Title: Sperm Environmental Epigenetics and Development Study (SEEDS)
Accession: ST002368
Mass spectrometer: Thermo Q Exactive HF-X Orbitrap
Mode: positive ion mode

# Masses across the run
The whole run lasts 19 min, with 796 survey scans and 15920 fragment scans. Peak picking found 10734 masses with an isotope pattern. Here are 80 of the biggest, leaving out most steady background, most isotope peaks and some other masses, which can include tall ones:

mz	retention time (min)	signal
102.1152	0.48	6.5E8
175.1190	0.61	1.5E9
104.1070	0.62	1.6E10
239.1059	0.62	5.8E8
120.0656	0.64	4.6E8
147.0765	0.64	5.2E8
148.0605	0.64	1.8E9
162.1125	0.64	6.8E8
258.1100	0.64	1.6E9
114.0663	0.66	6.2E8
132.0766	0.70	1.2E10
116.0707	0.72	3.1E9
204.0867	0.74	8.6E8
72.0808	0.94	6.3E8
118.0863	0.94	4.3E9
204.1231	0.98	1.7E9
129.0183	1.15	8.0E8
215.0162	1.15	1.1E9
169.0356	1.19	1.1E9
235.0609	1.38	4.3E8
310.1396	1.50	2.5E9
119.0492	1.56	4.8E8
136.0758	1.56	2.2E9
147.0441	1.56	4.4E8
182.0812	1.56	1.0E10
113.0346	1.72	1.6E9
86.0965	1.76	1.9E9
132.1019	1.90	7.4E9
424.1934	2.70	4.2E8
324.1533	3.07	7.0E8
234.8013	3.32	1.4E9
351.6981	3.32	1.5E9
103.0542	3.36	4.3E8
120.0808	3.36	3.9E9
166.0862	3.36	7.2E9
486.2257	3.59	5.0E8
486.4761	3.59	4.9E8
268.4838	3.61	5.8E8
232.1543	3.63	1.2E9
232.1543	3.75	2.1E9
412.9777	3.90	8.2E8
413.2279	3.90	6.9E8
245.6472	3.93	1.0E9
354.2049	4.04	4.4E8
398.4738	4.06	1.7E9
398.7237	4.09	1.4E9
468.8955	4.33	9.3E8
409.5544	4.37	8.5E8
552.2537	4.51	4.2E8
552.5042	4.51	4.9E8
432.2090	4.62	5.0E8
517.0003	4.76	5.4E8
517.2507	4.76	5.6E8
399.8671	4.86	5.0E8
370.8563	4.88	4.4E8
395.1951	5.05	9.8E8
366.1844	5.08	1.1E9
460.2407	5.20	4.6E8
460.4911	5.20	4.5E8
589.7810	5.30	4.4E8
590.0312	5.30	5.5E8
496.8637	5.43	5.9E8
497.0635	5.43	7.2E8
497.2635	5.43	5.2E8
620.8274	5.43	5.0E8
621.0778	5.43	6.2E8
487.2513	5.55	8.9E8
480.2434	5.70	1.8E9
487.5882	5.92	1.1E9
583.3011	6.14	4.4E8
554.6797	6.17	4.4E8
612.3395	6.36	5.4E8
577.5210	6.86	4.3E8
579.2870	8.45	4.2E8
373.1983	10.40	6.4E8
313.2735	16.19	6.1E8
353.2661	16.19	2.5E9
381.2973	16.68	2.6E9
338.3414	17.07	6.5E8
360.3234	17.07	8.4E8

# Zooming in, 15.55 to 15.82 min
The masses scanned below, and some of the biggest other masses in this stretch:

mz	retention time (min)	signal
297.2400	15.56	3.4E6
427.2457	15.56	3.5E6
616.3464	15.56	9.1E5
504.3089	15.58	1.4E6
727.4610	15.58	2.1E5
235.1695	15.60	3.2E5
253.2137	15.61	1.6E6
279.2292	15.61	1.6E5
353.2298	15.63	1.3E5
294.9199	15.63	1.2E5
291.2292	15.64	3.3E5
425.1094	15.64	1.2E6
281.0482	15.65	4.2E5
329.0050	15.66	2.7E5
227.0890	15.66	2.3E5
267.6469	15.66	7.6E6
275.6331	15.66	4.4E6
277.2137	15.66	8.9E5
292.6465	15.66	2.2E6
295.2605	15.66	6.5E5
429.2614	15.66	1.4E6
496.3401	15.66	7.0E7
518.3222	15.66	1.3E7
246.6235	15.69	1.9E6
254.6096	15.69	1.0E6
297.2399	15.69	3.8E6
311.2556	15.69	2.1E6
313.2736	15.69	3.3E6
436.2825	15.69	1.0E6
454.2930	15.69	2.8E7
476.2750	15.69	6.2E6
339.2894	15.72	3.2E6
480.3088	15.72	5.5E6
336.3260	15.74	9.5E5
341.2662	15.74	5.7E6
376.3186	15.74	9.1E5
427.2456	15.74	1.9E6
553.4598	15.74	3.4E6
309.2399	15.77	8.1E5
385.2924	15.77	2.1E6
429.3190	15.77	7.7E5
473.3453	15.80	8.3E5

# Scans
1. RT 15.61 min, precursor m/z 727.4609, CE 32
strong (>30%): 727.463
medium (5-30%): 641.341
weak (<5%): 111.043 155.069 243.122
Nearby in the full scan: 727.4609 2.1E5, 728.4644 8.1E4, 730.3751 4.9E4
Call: Tentative composition C37H68NaO12+. This scan alone may not settle the call.

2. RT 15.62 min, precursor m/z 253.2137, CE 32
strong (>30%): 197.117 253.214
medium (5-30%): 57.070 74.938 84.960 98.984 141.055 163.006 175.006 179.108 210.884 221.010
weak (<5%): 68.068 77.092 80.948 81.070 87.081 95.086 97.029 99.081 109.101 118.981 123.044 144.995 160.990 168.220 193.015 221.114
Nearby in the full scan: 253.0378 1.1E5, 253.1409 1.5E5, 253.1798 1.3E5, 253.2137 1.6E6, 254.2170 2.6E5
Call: Low-mass fragments fit 87.081 C5H11O+, 57.070 C4H9+.

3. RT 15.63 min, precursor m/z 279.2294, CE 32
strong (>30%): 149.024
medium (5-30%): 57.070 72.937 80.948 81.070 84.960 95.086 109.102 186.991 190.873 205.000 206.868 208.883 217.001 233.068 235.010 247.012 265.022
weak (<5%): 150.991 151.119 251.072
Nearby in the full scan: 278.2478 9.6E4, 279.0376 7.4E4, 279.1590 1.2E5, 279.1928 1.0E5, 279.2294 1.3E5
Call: Low-mass fragments fit 57.070 C4H9+. The spectrum may be mixed.

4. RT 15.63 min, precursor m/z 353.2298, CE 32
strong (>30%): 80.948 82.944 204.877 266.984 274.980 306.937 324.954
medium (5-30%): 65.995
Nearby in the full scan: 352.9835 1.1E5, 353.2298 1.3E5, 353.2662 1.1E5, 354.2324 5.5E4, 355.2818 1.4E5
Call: Tentative composition C18H34NaO5+. This ion alone may not settle the call. The spectrum may be mixed.

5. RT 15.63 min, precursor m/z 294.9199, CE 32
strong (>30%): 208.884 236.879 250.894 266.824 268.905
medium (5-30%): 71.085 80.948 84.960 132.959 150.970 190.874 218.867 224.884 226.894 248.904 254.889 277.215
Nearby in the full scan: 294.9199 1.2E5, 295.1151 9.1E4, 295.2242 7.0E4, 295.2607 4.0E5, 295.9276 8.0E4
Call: Likely inorganic or metal-containing ion. Estimated probability 0.80. The spectrum may be mixed.

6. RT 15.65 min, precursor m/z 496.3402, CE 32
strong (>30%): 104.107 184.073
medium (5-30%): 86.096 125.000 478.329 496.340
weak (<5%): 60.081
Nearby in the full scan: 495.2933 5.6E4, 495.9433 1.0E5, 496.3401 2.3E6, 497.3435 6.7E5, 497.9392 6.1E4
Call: [M+H]+ of LPC 16:0, C24H50NO7P (rule-based lipid annotation).
Peak assignments: 496.340 precursor | 478.329 C24H49NO6P+ (loss of H2O) | 184.073 C5H15NO4P+ | 125.000 C2H6O4P+ | 104.107 C5H14NO+ | 86.096 C5H12N+ | 60.081 C3H10N+

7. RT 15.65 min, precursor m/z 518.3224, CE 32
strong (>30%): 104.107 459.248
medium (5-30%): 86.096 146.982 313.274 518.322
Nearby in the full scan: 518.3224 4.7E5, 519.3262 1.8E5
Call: Comes out with scan 6, and the two masses fit one molecule, C24H50NO7P, as [M+H]+ there and [M+Na]+ here. LPC 16:0, C24H50NO7P, [M+Na]+ (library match). Compound class: lysophosphatidylcholine.
Peak assignments: 518.322 precursor | 459.248 C21H41NaO7P+ (loss of C3H9N) | 313.274 C19H37O3+ | 146.982 C2H5NaO4P+ | 104.107 C5H14NO+ | 86.096 C5H12N+

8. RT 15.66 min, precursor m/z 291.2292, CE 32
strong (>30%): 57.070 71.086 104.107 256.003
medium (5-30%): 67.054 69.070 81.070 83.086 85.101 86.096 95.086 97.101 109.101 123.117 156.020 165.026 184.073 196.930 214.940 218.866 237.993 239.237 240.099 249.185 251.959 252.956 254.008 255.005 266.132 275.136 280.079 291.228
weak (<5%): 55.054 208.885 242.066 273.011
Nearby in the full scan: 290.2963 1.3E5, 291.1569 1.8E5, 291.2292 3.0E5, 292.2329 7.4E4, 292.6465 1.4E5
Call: Low-mass fragments fit 123.117 C9H15+, 109.101 C8H13+, 104.107 C5H14NO+, 97.101 C7H13+, 95.086 C7H11+, 86.096 C5H12N+, 85.101 C6H13+, 83.086 C6H11+, 81.070 C6H9+, 71.086 C5H11+, 69.070 C5H9+, 67.054 C5H7+, 57.070 C4H9+. The spectrum may be mixed.

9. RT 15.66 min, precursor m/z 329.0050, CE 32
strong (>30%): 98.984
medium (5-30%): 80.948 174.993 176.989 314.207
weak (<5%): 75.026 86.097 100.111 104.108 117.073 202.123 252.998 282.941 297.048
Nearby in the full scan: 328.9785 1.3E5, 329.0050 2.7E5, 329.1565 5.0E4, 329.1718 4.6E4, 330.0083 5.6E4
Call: Likely inorganic or metal-containing ion. Estimated probability 0.80.

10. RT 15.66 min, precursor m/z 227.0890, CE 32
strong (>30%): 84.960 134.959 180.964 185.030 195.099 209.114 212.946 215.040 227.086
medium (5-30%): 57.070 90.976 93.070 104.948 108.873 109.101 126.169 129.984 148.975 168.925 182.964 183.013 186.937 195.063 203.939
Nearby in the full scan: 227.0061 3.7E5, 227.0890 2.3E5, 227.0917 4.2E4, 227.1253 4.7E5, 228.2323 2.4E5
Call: Low-mass fragments fit 57.070 C4H9+. The spectrum may be mixed.

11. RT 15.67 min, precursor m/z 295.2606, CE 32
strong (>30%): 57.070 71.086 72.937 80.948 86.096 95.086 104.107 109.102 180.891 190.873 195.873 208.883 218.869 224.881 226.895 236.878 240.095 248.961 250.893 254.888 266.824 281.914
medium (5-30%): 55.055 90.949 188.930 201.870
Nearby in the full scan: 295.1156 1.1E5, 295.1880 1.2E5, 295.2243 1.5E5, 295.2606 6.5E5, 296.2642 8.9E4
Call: Likely inorganic or metal-containing ion. This scan alone may not settle the call. Estimated probability 0.78.

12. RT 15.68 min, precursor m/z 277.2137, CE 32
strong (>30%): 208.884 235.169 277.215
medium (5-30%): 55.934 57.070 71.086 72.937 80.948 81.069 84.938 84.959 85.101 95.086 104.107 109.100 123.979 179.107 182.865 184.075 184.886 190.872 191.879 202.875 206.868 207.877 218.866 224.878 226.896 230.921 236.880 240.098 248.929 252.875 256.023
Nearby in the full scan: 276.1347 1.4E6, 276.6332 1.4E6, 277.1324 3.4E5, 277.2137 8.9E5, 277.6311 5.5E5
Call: Tentative composition C18H29O2+. The spectrum may be mixed.

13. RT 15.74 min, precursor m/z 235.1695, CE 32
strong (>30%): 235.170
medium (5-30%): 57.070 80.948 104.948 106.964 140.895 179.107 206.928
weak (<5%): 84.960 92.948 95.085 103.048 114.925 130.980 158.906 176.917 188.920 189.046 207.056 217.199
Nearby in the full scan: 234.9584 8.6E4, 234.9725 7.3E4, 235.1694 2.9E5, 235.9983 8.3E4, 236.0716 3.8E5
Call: Composition C15H23O2+; not identified further. This scan alone may not settle the call. The spectrum may be mixed.

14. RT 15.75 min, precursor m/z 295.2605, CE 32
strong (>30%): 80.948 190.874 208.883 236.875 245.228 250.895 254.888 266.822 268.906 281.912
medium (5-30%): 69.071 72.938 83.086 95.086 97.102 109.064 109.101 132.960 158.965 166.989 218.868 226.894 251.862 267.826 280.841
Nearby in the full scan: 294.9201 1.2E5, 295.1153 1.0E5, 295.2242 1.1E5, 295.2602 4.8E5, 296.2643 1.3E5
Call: Likely inorganic or metal-containing ion. Estimated probability 0.80. The spectrum may be mixed.

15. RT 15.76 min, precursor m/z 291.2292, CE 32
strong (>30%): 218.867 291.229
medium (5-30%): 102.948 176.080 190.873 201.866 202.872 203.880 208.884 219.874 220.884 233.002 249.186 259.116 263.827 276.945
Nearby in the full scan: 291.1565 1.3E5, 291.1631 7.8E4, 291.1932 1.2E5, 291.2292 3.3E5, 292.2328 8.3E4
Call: Composition C17H32NaO2+; not identified further. This ion alone may not settle the call. The spectrum may be mixed.

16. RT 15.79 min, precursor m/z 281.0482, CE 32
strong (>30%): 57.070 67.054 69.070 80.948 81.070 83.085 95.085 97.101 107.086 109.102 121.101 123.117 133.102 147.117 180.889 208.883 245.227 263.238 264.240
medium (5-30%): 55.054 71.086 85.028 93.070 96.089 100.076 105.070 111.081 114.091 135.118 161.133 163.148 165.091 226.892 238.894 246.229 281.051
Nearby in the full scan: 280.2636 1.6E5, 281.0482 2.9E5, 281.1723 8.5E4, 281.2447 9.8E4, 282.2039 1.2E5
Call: Likely inorganic or metal-containing ion. This scan alone may not settle the call. Estimated probability 0.78. The spectrum may be mixed.

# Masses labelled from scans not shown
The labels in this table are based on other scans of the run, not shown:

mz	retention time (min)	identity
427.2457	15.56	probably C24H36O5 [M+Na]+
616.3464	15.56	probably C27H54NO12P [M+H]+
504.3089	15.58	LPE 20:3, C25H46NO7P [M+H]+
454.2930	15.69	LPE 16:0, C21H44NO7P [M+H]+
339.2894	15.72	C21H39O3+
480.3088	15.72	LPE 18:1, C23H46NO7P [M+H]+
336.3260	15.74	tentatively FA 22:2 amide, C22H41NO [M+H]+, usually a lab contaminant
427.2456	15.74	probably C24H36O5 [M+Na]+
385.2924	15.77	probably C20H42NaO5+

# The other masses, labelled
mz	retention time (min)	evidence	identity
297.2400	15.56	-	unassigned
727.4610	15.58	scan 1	tentatively C37H68NaO12+
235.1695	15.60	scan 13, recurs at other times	probably C15H23O2+ (the spectrum may be mixed) (perhaps background, or a peak's tail)
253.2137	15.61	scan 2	unassigned
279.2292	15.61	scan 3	unassigned
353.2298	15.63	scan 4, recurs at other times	tentatively C18H34NaO5+ (the spectrum may be mixed) (perhaps background, or a peak's tail)
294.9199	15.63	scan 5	probably an inorganic or metal-containing ion
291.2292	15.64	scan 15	probably C17H32NaO2+ (the spectrum may be mixed)
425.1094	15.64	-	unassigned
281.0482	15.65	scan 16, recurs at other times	probably an inorganic or metal-containing ion (perhaps background, or a peak's tail)
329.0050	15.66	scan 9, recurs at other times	probably an inorganic or metal-containing ion (perhaps background, or a peak's tail)
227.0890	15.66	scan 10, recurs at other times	unassigned (perhaps background, or a peak's tail)
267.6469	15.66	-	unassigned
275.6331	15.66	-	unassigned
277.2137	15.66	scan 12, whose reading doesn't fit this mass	unassigned
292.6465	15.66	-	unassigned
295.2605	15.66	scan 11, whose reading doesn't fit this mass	unassigned
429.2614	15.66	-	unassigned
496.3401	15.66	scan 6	LPC 16:0, C24H50NO7P [M+H]+
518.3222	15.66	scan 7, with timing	probably [M+Na]+ of the molecule that gives 496.3401 (LPC 16:0)
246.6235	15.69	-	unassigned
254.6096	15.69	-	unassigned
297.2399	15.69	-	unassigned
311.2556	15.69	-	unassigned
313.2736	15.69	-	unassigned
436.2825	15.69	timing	probably [M+H-H2O]+ of the molecule that gives 454.2930 (LPE 16:0)
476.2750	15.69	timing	probably [M+Na]+ of the molecule that gives 454.2930 (LPE 16:0)
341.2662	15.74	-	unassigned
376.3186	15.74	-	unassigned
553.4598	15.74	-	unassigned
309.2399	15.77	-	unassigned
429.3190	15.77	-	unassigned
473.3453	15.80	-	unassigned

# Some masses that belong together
- At 15.66 min, 2 masses probably come from one molecule, LPC 16:0 (C24H50NO7P): 496.3401 [M+H]+ and 518.3222 [M+Na]+.
- At 15.69 min, 3 masses probably come from one molecule, LPE 16:0 (C21H44NO7P): 454.2930 [M+H]+, 476.2750 [M+Na]+ and 436.2825 [M+H-H2O]+.